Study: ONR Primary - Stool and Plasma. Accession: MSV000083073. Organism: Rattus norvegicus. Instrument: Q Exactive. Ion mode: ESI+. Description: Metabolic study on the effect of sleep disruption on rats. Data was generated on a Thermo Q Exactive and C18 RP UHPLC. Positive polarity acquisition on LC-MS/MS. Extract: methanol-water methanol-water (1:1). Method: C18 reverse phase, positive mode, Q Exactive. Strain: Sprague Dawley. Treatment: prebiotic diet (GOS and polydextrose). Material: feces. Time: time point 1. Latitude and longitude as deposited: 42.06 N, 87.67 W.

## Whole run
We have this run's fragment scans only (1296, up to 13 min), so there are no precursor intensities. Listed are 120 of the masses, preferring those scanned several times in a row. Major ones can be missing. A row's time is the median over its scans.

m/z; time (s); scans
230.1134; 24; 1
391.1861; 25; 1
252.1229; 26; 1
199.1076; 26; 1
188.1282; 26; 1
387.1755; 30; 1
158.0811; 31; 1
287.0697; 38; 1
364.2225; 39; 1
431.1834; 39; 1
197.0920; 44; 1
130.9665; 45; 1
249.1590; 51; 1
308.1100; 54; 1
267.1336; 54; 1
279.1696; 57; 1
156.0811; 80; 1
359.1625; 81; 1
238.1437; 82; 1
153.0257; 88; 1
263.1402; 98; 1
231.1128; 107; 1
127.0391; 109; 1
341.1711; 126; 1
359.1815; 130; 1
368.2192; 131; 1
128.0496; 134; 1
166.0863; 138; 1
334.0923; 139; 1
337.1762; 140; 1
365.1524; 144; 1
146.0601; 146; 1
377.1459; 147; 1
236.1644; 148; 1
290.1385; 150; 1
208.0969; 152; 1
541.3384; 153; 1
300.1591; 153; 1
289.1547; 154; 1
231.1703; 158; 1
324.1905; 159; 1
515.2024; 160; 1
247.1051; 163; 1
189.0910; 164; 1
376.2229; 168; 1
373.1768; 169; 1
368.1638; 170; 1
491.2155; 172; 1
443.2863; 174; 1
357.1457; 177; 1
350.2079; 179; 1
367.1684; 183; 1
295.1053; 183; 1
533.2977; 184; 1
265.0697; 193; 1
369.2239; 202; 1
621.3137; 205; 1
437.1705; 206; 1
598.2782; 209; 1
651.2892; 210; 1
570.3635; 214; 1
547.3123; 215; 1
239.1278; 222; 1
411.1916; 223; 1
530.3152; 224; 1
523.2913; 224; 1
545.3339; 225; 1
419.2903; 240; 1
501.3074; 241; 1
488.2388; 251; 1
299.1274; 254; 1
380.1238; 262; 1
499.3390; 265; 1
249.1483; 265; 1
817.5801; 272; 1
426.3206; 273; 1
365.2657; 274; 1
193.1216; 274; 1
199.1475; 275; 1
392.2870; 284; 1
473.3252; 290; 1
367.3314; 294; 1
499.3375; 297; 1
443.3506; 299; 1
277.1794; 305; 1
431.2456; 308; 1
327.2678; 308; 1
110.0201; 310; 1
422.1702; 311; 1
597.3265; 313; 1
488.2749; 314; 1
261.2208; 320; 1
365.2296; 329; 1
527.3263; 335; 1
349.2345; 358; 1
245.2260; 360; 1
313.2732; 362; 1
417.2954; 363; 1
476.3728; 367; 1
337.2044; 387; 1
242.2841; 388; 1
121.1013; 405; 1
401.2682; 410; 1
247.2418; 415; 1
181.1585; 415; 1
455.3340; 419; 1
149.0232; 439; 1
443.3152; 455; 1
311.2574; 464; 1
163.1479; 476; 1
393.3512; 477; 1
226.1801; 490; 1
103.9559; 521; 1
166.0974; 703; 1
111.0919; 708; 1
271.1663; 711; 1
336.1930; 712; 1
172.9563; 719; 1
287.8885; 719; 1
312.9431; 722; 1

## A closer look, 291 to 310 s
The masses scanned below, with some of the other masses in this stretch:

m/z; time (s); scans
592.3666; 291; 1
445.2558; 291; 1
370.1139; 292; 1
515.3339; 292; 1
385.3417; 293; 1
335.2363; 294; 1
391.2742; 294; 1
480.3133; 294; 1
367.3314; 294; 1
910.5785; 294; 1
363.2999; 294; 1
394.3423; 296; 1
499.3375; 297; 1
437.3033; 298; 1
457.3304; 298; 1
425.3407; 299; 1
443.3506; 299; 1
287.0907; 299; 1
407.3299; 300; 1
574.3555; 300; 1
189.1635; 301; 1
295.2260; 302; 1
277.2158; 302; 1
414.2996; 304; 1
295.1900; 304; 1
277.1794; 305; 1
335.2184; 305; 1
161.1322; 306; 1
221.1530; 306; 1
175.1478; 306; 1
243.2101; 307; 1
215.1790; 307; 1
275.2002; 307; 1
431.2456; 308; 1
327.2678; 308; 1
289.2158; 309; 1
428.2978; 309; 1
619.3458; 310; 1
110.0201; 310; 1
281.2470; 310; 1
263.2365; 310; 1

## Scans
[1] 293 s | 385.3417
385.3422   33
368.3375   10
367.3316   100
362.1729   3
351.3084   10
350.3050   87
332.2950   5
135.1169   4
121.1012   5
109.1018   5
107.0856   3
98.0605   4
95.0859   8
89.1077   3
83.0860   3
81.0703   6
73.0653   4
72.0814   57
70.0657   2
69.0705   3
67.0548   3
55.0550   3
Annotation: Ion C22H45N2O3+, likely [M+H]+ of C22H44N2O3; structure open. Estimated probability 0.98.
Assigned peaks:
- m/z 72.0814 C4H10N+
- m/z 73.0653 C4H9O+
- m/z 81.0703 C6H9+
- m/z 95.0859 C7H11+
- m/z 109.1018 C8H13+
- m/z 121.1012 C9H13+
- m/z 135.1169 C10H15+
- m/z 332.2950 C22H38NO+ loss of 2 H2O + NH3
- m/z 350.3050 C22H40NO2+ loss of H2O + NH3
- m/z 367.3316 C22H43N2O2+ loss of H2O
- m/z 385.3422 C22H45N2O3+ (precursor)

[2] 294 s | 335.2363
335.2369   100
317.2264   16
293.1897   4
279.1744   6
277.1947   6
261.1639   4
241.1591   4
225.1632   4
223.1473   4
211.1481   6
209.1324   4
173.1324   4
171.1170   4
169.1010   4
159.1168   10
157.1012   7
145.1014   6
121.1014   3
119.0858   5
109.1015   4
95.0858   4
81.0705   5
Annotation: Best ion formula, uncertain: C24H31O+. Possibly formed in the source. Estimated probability 0.54.
Assigned peaks:
- m/z 81.0705 C6H9+
- m/z 95.0858 C7H11+
- m/z 109.1015 C8H13+
- m/z 119.0858 C9H11+
- m/z 121.1014 C9H13+
- m/z 145.1014 C11H13+
- m/z 157.1012 C12H13+
- m/z 159.1168 C12H15+
- m/z 169.1010 C13H13+
- m/z 171.1170 C13H15+
- m/z 173.1324 C13H17+
- m/z 209.1324 C16H17+
- m/z 211.1481 C16H19+
- m/z 241.1591 C17H21O+ loss of C7H10
- m/z 261.1639 C20H21+ loss of C4H10O
- m/z 277.1947 C21H25+ loss of C3H6O
- m/z 279.1744 C20H23O+ loss of C4H8
- m/z 293.1897 C21H25O+ loss of C3H6
- m/z 317.2264 C24H29+ loss of H2O
- m/z 335.2369 C24H31O+ (precursor)

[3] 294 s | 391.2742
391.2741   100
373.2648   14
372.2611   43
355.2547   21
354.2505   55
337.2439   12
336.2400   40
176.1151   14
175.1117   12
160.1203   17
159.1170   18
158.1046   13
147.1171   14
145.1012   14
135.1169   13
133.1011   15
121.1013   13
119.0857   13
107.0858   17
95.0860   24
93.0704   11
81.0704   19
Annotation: By mass alone: 159.1170 C12H15+, 147.1171 C11H15+, 145.1012 C11H13+, 135.1169 C10H15+, 133.1011 C10H13+, 121.1013 C9H13+, 119.0857 C9H11+, 107.0858 C8H11+, 95.0860 C7H11+, 93.0704 C7H9+, 81.0704 C6H9+. No confident formula. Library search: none.

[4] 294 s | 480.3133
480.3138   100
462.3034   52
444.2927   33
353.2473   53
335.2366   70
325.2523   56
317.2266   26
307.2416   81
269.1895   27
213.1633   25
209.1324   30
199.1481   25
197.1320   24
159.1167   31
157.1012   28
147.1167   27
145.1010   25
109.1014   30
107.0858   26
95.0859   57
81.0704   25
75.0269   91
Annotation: Ion C27H46NO4S+, likely [M+H]+ of C27H45NO4S; structure open. Estimated probability 0.96. Likely class: Steroids and steroid derivatives.
Possible structures for C27H45NO4S [M+H]+ (probability):
- CSCCNC(=O)C=CC(C)C1CCC2C3C(O)C(O)C4CC(O)CCC4(C)C3CCC12C (in silico), p=11%
- CSCCNC(=O)CC=C(C)C1CCC2C3C(O)CC4CC(O)CCC4(C)C3CC(O)C12C (in silico), p=4%
- not listed, p=85%
Assigned peaks:
- m/z 75.0269 C3H7S+
- m/z 81.0704 C6H9+
- m/z 95.0859 C7H11+
- m/z 107.0858 C8H11+
- m/z 109.1014 C8H13+
- m/z 145.1010 C11H13+
- m/z 147.1167 C11H15+
- m/z 157.1012 C12H13+
- m/z 159.1167 C12H15+
- m/z 197.1320 C15H17+
- m/z 199.1481 C15H19+
- m/z 209.1324 C16H17+
- m/z 213.1633 C16H21+
- m/z 269.1895 C19H25O+
- m/z 317.2266 C24H29+
- m/z 325.2523 C23H33O+
- m/z 335.2366 C24H31O+
- m/z 353.2473 C24H33O2+
- m/z 444.2927 C27H42NO2S+ loss of 2 H2O
- m/z 462.3034 C27H44NO3S+ loss of H2O
- m/z 480.3138 C27H46NO4S+ (precursor)

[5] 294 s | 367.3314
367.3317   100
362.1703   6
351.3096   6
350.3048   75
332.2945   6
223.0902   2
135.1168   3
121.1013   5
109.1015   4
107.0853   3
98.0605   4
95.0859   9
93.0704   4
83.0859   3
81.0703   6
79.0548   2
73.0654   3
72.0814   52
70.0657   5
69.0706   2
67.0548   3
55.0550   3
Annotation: Comes out with scan 1, and the two masses fit one molecule, C22H44N2O3, as [M+H]+ there and [M+H-H2O]+ here. The ion is then C22H43N2O2+.
Assigned peaks:
- m/z 55.0550 C4H7+
- m/z 67.0548 C5H7+
- m/z 70.0657 C4H8N+
- m/z 72.0814 C4H10N+
- m/z 81.0703 C6H9+
- m/z 93.0704 C7H9+
- m/z 95.0859 C7H11+
- m/z 98.0605 C5H8NO+
- m/z 109.1015 C8H13+
- m/z 121.1013 C9H13+
- m/z 332.2945 C22H38NO+ loss of H2O + NH3
- m/z 350.3048 C22H40NO2+ loss of NH3
- m/z 367.3317 C22H43N2O2+ (precursor)

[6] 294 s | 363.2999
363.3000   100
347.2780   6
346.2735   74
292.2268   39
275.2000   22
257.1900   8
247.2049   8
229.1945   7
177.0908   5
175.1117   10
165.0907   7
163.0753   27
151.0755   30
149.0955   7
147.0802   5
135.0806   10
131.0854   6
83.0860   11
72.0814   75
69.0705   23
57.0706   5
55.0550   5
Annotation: Ion C22H39N2O2+, likely [M+H]+ of C22H38N2O2; structure open. Estimated probability 0.81.
Assigned peaks:
- m/z 55.0550 C4H7+
- m/z 57.0706 C4H9+
- m/z 69.0705 C5H9+
- m/z 72.0814 C4H10N+
- m/z 83.0860 C6H11+
- m/z 131.0854 C10H11+
- m/z 135.0806 C9H11O+
- m/z 147.0802 C10H11O+
- m/z 149.0955 C10H13O+
- m/z 151.0755 C9H11O2+
- m/z 163.0753 C10H11O2+
- m/z 165.0907 C10H13O2+
- m/z 175.1117 C12H15O+
- m/z 177.0908 C11H13O2+
- m/z 229.1945 C17H25+
- m/z 275.2000 C18H27O2+ loss of C4H12N2
- m/z 292.2268 C18H30NO2+ loss of C4H9N
- m/z 346.2735 C22H36NO2+ loss of NH3
- m/z 363.3000 C22H39N2O2+ (precursor)

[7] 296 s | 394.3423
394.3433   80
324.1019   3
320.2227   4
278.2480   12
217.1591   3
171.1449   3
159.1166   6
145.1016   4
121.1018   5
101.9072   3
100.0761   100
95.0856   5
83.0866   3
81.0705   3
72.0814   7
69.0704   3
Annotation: Ion C23H44N3O2+, likely [M+H]+ of C23H43N3O2; structure open. Estimated probability 0.95.
Possible structures for C23H43N3O2 [M+H]+ (probability):
- CCCCCC=CCC=CCCCC(=O)NCCCCNCCCNC(C)=O (in silico), p=15%
- not listed, p=85%
Assigned peaks:
- m/z 72.0814 C4H10N+
- m/z 95.0856 C7H11+
- m/z 100.0761 C5H10NO+
- m/z 121.1018 C9H13+
- m/z 159.1166 C12H15+
- m/z 278.2480 C18H32NO+
- m/z 394.3433 C23H44N3O2+ (precursor)

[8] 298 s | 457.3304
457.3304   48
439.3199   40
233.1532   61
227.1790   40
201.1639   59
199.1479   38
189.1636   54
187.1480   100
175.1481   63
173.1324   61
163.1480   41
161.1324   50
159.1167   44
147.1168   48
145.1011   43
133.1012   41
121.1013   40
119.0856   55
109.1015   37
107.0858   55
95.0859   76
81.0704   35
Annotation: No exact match. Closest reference: Platanic acid, CC(=O)C1CCC2(C(=O)O)CCC3(C)C(CCC4C5(C)CCC(O)C(C)(C)C5CCC43C)C12 ([M+H]+ 459.3469), shifted by -2.0157 (-H2). So [M+H]+ of C29H44O4. Reads as two fewer hydrogens (one more ring or double bond). The link is tentative.
Assigned peaks:
- m/z 81.0704 C6H9+
- m/z 95.0859 C7H11+
- m/z 107.0858 C8H11+
- m/z 109.1015 C8H13+
- m/z 119.0856 C9H11+
- m/z 121.1013 C9H13+
- m/z 133.1012 C10H13+
- m/z 145.1011 C11H13+
- m/z 147.1168 C11H15+
- m/z 159.1167 C12H15+
- m/z 161.1324 C12H17+
- m/z 163.1480 C12H19+
- m/z 173.1324 C13H17+
- m/z 175.1481 C13H19+
- m/z 187.1480 C14H19+
- m/z 189.1636 C14H21+
- m/z 199.1479 C15H19+
- m/z 201.1639 C15H21+
- m/z 233.1532 C15H21O2+
- m/z 439.3199 C29H43O3+ loss of H2O
- m/z 457.3304 C29H45O4+ (precursor)

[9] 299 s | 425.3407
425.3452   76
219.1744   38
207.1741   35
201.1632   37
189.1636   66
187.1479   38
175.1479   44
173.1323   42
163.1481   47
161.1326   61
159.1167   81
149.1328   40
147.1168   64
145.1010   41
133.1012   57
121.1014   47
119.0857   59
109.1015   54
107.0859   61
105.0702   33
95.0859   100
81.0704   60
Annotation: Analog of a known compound (CC(=CCCC(C)C1CCC2(C)C3=CCC4C(C)(C)C(=O)CCC4(C)C3CCC12C)C(=O)O); mass difference -30.0106, -CH2O. So [M+H]+ of C29H44O2. The formula is firmer than the structure.
Assigned peaks:
- m/z 81.0704 C6H9+
- m/z 95.0859 C7H11+
- m/z 105.0702 C8H9+
- m/z 107.0859 C8H11+
- m/z 109.1015 C8H13+
- m/z 119.0857 C9H11+
- m/z 121.1014 C9H13+
- m/z 133.1012 C10H13+
- m/z 145.1010 C11H13+
- m/z 147.1168 C11H15+
- m/z 149.1328 C11H17+
- m/z 159.1167 C12H15+
- m/z 161.1326 C12H17+
- m/z 163.1481 C12H19+
- m/z 173.1323 C13H17+
- m/z 175.1479 C13H19+
- m/z 187.1479 C14H19+
- m/z 189.1636 C14H21+
- m/z 201.1632 C15H21+
- m/z 207.1741 C14H23O+
- m/z 219.1744 C15H23O+
- m/z 425.3452 C29H45O2+ (precursor)

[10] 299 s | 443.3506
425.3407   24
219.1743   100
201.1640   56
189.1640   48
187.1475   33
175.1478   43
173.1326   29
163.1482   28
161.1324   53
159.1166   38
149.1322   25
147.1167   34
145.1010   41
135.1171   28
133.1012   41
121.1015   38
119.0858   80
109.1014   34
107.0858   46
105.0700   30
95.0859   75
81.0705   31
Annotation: The ion is C29H47O3+. Estimated probability 1.00.
Assigned peaks:
- m/z 81.0705 C6H9+
- m/z 95.0859 C7H11+
- m/z 105.0700 C8H9+
- m/z 107.0858 C8H11+
- m/z 109.1014 C8H13+
- m/z 119.0858 C9H11+
- m/z 121.1015 C9H13+
- m/z 133.1012 C10H13+
- m/z 135.1171 C10H15+
- m/z 145.1010 C11H13+
- m/z 147.1167 C11H15+
- m/z 149.1322 C11H17+
- m/z 159.1166 C12H15+
- m/z 161.1324 C12H17+
- m/z 163.1482 C12H19+
- m/z 173.1326 C13H17+
- m/z 175.1478 C13H19+
- m/z 187.1475 C14H19+
- m/z 189.1640 C14H21+
- m/z 201.1640 C15H21+
- m/z 219.1743 C15H23O+
- m/z 425.3407 C29H45O2+ loss of H2O

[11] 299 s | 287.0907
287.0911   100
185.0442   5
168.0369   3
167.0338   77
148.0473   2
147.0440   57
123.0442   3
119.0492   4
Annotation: Putatively Sakuranetin (C16H14O5, [M+H]+): COc1cc(O)c2c(c1)OC(c1ccc(O)cc1)CC2=O.
Assigned peaks:
- m/z 119.0492 C8H7O+
- m/z 123.0442 C7H7O2+
- m/z 147.0440 C9H7O2+
- m/z 167.0338 C8H7O4+
- m/z 287.0911 C16H15O5+ (precursor)

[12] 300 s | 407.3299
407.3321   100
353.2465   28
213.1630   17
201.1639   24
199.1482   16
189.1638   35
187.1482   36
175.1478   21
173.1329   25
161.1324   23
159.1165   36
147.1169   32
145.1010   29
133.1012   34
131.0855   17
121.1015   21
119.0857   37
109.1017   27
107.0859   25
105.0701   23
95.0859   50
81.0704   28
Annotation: Comes out with scan 9, and the two masses fit one molecule, C29H44O2, as [M+H]+ there and [M+H-H2O]+ here. The ion is then C29H43O+.
Assigned peaks:
- m/z 81.0704 C6H9+
- m/z 95.0859 C7H11+
- m/z 105.0701 C8H9+
- m/z 107.0859 C8H11+
- m/z 109.1017 C8H13+
- m/z 119.0857 C9H11+
- m/z 121.1015 C9H13+
- m/z 131.0855 C10H11+
- m/z 133.1012 C10H13+
- m/z 145.1010 C11H13+
- m/z 147.1169 C11H15+
- m/z 159.1165 C12H15+
- m/z 161.1324 C12H17+
- m/z 173.1329 C13H17+
- m/z 175.1478 C13H19+
- m/z 187.1482 C14H19+
- m/z 189.1638 C14H21+
- m/z 199.1482 C15H19+
- m/z 201.1639 C15H21+
- m/z 407.3321 C29H43O+ (precursor)

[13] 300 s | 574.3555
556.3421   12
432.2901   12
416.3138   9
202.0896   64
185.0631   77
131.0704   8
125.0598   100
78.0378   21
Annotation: By mass alone: 131.0704 C6H11O3+, 125.0598 C7H9O2+. Formula candidates: C33H52NO5S+ 0.27. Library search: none.

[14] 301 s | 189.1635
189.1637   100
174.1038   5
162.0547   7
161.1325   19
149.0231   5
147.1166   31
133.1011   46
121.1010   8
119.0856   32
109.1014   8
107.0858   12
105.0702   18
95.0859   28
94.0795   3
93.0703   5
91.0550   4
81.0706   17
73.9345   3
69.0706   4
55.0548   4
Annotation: The ion is C14H21+. Estimated probability 1.00.
Assigned peaks:
- m/z 55.0548 C4H7+
- m/z 69.0706 C5H9+
- m/z 81.0706 C6H9+
- m/z 91.0550 C7H7+ loss of C7H14
- m/z 93.0703 C7H9+ loss of C7H12
- m/z 95.0859 C7H11+ loss of C7H10
- m/z 105.0702 C8H9+ loss of C6H12
- m/z 107.0858 C8H11+ loss of C6H10
- m/z 109.1014 C8H13+ loss of C6H8
- m/z 119.0856 C9H11+ loss of C5H10
- m/z 121.1010 C9H13+ loss of C5H8
- m/z 133.1011 C10H13+ loss of C4H8
- m/z 147.1166 C11H15+ loss of C3H6
- m/z 161.1325 C12H17+ loss of C2H4
- m/z 189.1637 C14H21+ (precursor)

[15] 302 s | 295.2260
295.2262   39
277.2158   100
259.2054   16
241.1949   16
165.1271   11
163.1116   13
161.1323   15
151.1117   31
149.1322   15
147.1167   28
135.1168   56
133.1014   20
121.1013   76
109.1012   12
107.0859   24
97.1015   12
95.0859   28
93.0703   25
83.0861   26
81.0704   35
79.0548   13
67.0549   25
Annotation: The ion is C18H31O3+. Estimated probability 1.00.
Assigned peaks:
- m/z 67.0549 C5H7+
- m/z 79.0548 C6H7+
- m/z 81.0704 C6H9+
- m/z 83.0861 C6H11+
- m/z 93.0703 C7H9+
- m/z 95.0859 C7H11+
- m/z 97.1015 C7H13+
- m/z 107.0859 C8H11+
- m/z 109.1012 C8H13+
- m/z 121.1013 C9H13+
- m/z 133.1014 C10H13+
- m/z 135.1168 C10H15+
- m/z 147.1167 C11H15+
- m/z 149.1322 C11H17+
- m/z 151.1117 C10H15O+
- m/z 161.1323 C12H17+
- m/z 163.1116 C11H15O+
- m/z 165.1271 C11H17O+
- m/z 241.1949 C18H25+ loss of 3 H2O
- m/z 259.2054 C18H27O+ loss of 2 H2O
- m/z 277.2158 C18H29O2+ loss of H2O
- m/z 295.2262 C18H31O3+ (precursor)

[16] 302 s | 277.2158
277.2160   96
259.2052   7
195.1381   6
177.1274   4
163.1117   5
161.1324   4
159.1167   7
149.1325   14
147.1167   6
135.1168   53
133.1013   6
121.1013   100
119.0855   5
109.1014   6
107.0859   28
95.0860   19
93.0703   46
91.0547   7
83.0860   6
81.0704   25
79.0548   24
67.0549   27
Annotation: The ion is C18H29O2+. Estimated probability 1.00.
Assigned peaks:
- m/z 67.0549 C5H7+
- m/z 79.0548 C6H7+
- m/z 81.0704 C6H9+
- m/z 83.0860 C6H11+
- m/z 91.0547 C7H7+
- m/z 93.0703 C7H9+
- m/z 95.0860 C7H11+
- m/z 107.0859 C8H11+
- m/z 109.1014 C8H13+
- m/z 119.0855 C9H11+
- m/z 121.1013 C9H13+
- m/z 133.1013 C10H13+
- m/z 135.1168 C10H15+
- m/z 147.1167 C11H15+
- m/z 149.1325 C11H17+
- m/z 159.1167 C12H15+
- m/z 161.1324 C12H17+
- m/z 163.1117 C11H15O+
- m/z 195.1381 C12H19O2+ loss of C6H10
- m/z 259.2052 C18H27O+ loss of H2O
- m/z 277.2160 C18H29O2+ (precursor)

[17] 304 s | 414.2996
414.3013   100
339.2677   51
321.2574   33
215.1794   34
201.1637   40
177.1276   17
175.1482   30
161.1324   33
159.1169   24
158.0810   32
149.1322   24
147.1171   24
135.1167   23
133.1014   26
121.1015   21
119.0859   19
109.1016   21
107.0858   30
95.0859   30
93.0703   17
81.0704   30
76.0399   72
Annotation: Glycoursodeoxycholic acid, C26H43NO5, [M+H-2H2O]+, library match (level 2). SMILES C12CCC(C(C)CCC(=O)NCC(=O)O)C1(C)CCC1C2C(O)CC2CC(O)CCC21C Could also be glycodeoxycholic acid (CC(CCC(=O)NCC(=O)O)C1CCC2C3CCC4CC(O)CCC4(C)C3CC(O)C12C).
Assigned peaks:
- m/z 76.0399 C2H6NO2+
- m/z 81.0704 C6H9+
- m/z 93.0703 C7H9+
- m/z 95.0859 C7H11+
- m/z 107.0858 C8H11+
- m/z 109.1016 C8H13+
- m/z 119.0859 C9H11+
- m/z 121.1015 C9H13+
- m/z 133.1014 C10H13+
- m/z 135.1167 C10H15+
- m/z 147.1171 C11H15+
- m/z 149.1322 C11H17+
- m/z 158.0810 C7H12NO3+
- m/z 159.1169 C12H15+
- m/z 161.1324 C12H17+
- m/z 175.1482 C13H19+
- m/z 177.1276 C12H17O+
- m/z 201.1637 C15H21+
- m/z 215.1794 C16H23+
- m/z 321.2574 C24H33+ loss of C2H7NO3
- m/z 339.2677 C24H35O+ loss of C2H5NO2
- m/z 414.3013 C26H40NO3+ (precursor)

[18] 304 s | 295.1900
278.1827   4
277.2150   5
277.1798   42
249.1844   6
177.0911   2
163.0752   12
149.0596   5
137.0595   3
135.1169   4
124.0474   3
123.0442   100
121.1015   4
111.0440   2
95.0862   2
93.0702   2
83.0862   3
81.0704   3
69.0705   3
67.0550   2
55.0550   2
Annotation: Ion C17H27O4+, likely [M+H]+ of C17H26O4; structure open. Estimated probability 0.99.
Possible structures for C17H26O4 [M+H]+ (probability):
- O=C(O)CCCCCCCCCCc1cc(O)cc(O)c1 (in silico), p=20%
- 11-(3,4-dihydroxyphenyl)undecanoic acid, O=C(O)CCCCCCCCCCc1ccc(O)c(O)c1, p=4%
- not listed, p=76%
Assigned peaks:
- m/z 123.0442 C7H7O2+
- m/z 149.0596 C9H9O2+
- m/z 163.0752 C10H11O2+
- m/z 277.1798 C17H25O3+ loss of H2O

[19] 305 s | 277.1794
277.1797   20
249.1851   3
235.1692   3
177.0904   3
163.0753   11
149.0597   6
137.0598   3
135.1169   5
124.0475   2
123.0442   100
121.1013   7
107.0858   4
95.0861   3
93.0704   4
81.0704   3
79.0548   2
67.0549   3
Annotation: Elutes with scan 18, and together they fit one molecule, C17H26O4, as [M+H]+ there and [M+H-H2O]+ here. So this ion is probably C17H25O3+.
Assigned peaks:
- m/z 121.1013 C9H13+
- m/z 123.0442 C7H7O2+
- m/z 135.1169 C10H15+
- m/z 149.0597 C9H9O2+
- m/z 163.0753 C10H11O2+
- m/z 277.1797 C17H25O3+ (precursor)

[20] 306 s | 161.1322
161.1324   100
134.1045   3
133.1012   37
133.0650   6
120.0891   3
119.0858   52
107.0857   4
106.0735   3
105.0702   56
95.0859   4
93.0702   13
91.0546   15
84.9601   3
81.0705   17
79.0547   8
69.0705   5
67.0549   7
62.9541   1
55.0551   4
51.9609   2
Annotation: The ion is C12H17+. Estimated probability 0.99.
Assigned peaks:
- m/z 55.0551 C4H7+
- m/z 67.0549 C5H7+ loss of C7H10
- m/z 69.0705 C5H9+ loss of C7H8
- m/z 79.0547 C6H7+ loss of C6H10
- m/z 81.0705 C6H9+ loss of C6H8
- m/z 91.0546 C7H7+ loss of C5H10
- m/z 93.0702 C7H9+ loss of C5H8
- m/z 95.0859 C7H11+ loss of C5H6
- m/z 105.0702 C8H9+ loss of C4H8
- m/z 107.0857 C8H11+ loss of C4H6
- m/z 119.0858 C9H11+ loss of C3H6
- m/z 133.1012 C10H13+ loss of C2H4
- m/z 161.1324 C12H17+ (precursor)

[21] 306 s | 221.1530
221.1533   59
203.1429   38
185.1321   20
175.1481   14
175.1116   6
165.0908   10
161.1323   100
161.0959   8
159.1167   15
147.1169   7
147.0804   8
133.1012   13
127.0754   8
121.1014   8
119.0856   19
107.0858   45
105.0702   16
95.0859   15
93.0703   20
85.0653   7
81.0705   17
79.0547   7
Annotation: Ion C14H21O2+, likely [M+H]+ of C14H20O2; structure open. Estimated probability 0.86.
Assigned peaks:
- m/z 79.0547 C6H7+
- m/z 81.0705 C6H9+
- m/z 85.0653 C5H9O+
- m/z 93.0703 C7H9+
- m/z 95.0859 C7H11+
- m/z 105.0702 C8H9+
- m/z 107.0858 C8H11+
- m/z 119.0856 C9H11+
- m/z 121.1014 C9H13+
- m/z 127.0754 C7H11O2+ loss of C7H10
- m/z 133.1012 C10H13+ loss of C4H8O2
- m/z 147.0804 C10H11O+ loss of C4H10O
- m/z 147.1169 C11H15+ loss of C3H6O2
- m/z 159.1167 C12H15+ loss of C2H6O2
- m/z 161.0959 C11H13O+ loss of C3H8O
- m/z 161.1323 C12H17+ loss of C2H4O2
- m/z 165.0908 C10H13O2+ loss of C4H8
- m/z 175.1116 C12H15O+ loss of C2H6O
- m/z 175.1481 C13H19+ loss of CH2O2
- m/z 185.1321 C14H17+ loss of 2 H2O
- m/z 203.1429 C14H19O+ loss of H2O
- m/z 221.1533 C14H21O2+ (precursor)

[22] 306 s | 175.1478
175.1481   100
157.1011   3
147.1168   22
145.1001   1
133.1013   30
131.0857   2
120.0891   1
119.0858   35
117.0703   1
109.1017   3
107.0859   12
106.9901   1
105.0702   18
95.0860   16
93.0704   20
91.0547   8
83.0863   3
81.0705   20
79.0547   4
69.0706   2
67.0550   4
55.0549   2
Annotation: The ion is C13H19+. Estimated probability 1.00.
Assigned peaks:
- m/z 55.0549 C4H7+
- m/z 67.0550 C5H7+
- m/z 69.0706 C5H9+
- m/z 79.0547 C6H7+ loss of C7H12
- m/z 81.0705 C6H9+ loss of C7H10
- m/z 83.0863 C6H11+ loss of C7H8
- m/z 91.0547 C7H7+ loss of C6H12
- m/z 93.0704 C7H9+ loss of C6H10
- m/z 95.0860 C7H11+ loss of C6H8
- m/z 105.0702 C8H9+ loss of C5H10
- m/z 107.0859 C8H11+ loss of C5H8
- m/z 109.1017 C8H13+ loss of C5H6
- m/z 117.0703 C9H9+ loss of C4H10
- m/z 119.0858 C9H11+ loss of C4H8
- m/z 131.0857 C10H11+ loss of C3H8
- m/z 133.1013 C10H13+ loss of C3H6
- m/z 147.1168 C11H15+ loss of C2H4
- m/z 175.1481 C13H19+ (precursor)

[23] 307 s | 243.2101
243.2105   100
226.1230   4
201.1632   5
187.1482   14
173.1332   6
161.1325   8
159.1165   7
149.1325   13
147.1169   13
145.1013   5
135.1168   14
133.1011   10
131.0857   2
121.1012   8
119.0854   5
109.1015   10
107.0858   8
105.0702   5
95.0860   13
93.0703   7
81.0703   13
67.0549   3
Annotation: The ion is C18H27+. Estimated probability 1.00.
Assigned peaks:
- m/z 67.0549 C5H7+
- m/z 81.0703 C6H9+
- m/z 93.0703 C7H9+
- m/z 95.0860 C7H11+
- m/z 105.0702 C8H9+
- m/z 107.0858 C8H11+
- m/z 109.1015 C8H13+
- m/z 119.0854 C9H11+
- m/z 121.1012 C9H13+
- m/z 131.0857 C10H11+
- m/z 133.1011 C10H13+
- m/z 135.1168 C10H15+
- m/z 145.1013 C11H13+ loss of C7H14
- m/z 147.1169 C11H15+ loss of C7H12
- m/z 149.1325 C11H17+ loss of C7H10
- m/z 159.1165 C12H15+ loss of C6H12
- m/z 161.1325 C12H17+ loss of C6H10
- m/z 173.1332 C13H17+ loss of C5H10
- m/z 187.1482 C14H19+ loss of C4H8
- m/z 201.1632 C15H21+ loss of C3H6
- m/z 243.2105 C18H27+ (precursor)

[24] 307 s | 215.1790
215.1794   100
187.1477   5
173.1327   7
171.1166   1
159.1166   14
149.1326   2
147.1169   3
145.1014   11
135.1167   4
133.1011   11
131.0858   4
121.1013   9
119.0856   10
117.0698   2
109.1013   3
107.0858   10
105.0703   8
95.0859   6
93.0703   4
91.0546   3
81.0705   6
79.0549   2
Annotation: The ion is C16H23+. Estimated probability 1.00.
Assigned peaks:
- m/z 79.0549 C6H7+
- m/z 81.0705 C6H9+
- m/z 91.0546 C7H7+
- m/z 93.0703 C7H9+
- m/z 95.0859 C7H11+
- m/z 105.0703 C8H9+
- m/z 107.0858 C8H11+
- m/z 109.1013 C8H13+
- m/z 117.0698 C9H9+ loss of C7H14
- m/z 119.0856 C9H11+ loss of C7H12
- m/z 121.1013 C9H13+ loss of C7H10
- m/z 131.0858 C10H11+ loss of C6H12
- m/z 133.1011 C10H13+ loss of C6H10
- m/z 135.1167 C10H15+ loss of C6H8
- m/z 145.1014 C11H13+ loss of C5H10
- m/z 147.1169 C11H15+ loss of C5H8
- m/z 149.1326 C11H17+ loss of C5H6
- m/z 159.1166 C12H15+ loss of C4H8
- m/z 171.1166 C13H15+ loss of C3H8
- m/z 173.1327 C13H17+ loss of C3H6
- m/z 187.1477 C14H19+ loss of C2H4
- m/z 215.1794 C16H23+ (precursor)

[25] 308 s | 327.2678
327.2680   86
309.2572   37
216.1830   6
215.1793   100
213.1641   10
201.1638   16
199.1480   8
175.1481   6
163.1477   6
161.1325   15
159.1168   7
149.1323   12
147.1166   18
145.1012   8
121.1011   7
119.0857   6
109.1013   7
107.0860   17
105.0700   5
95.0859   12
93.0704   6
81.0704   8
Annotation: The ion is C23H35O+. Estimated probability 1.00. Likely class: Steroids and steroid derivatives.
Assigned peaks:
- m/z 81.0704 C6H9+
- m/z 93.0704 C7H9+
- m/z 95.0859 C7H11+
- m/z 105.0700 C8H9+
- m/z 107.0860 C8H11+
- m/z 109.1013 C8H13+
- m/z 119.0857 C9H11+
- m/z 121.1011 C9H13+
- m/z 145.1012 C11H13+
- m/z 147.1166 C11H15+
- m/z 149.1323 C11H17+
- m/z 159.1168 C12H15+
- m/z 161.1325 C12H17+
- m/z 163.1477 C12H19+
- m/z 175.1481 C13H19+
- m/z 199.1480 C15H19+
- m/z 201.1638 C15H21+
- m/z 213.1641 C16H21+
- m/z 215.1793 C16H23+
- m/z 309.2572 C23H33+ loss of H2O
- m/z 327.2680 C23H35O+ (precursor)

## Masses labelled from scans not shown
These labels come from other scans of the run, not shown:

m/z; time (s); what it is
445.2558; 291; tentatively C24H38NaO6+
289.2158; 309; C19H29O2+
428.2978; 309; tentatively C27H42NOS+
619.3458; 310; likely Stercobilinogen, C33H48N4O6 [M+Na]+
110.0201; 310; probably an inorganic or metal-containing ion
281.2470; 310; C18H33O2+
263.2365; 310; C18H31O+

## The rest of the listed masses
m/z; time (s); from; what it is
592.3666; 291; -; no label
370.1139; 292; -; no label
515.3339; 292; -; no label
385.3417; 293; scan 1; probably C22H44N2O3 [M+H]+
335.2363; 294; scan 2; tentatively C24H31O+
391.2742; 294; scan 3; no label
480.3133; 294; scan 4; probably C27H45NO4S [M+H]+
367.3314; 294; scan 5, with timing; probably [M+H-H2O]+ of the molecule that gives 385.3417 (C22H44N2O3)
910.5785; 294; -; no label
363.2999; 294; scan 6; probably C22H38N2O2 [M+H]+
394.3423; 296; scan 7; probably C23H43N3O2 [M+H]+
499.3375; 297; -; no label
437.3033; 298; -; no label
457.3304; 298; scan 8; probably C29H44O4 [M+H]+
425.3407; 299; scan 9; probably C29H44O2 [M+H]+
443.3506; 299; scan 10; C29H47O3+
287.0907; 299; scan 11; putatively Sakuranetin, C16H14O5 [M+H]+
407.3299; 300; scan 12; C29H43O+
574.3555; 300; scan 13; no label
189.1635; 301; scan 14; C14H21+
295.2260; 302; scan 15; C18H31O3+
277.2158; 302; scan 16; C18H29O2+
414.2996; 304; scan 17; putatively Glycoursodeoxycholic acid or an isomer, C26H43NO5 [M+H-2H2O]+
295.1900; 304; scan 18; probably C17H26O4 [M+H]+
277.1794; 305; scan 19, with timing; probably [M+H-H2O]+ of the molecule that gives 295.1900 (C17H26O4)
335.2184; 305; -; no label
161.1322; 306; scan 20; C12H17+
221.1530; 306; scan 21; probably C14H20O2 [M+H]+
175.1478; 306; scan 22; C13H19+
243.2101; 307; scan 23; C18H27+
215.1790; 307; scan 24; C16H23+
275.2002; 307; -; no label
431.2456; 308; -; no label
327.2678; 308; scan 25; C23H35O+

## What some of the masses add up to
- At 293 s, 2 masses probably come from one molecule, C22H44N2O3: 385.3417 [M+H]+ and 367.3314 [M+H-H2O]+.
- At 304 s, 2 masses probably come from one molecule, C17H26O4: 295.1900 [M+H]+ and 277.1794 [M+H-H2O]+.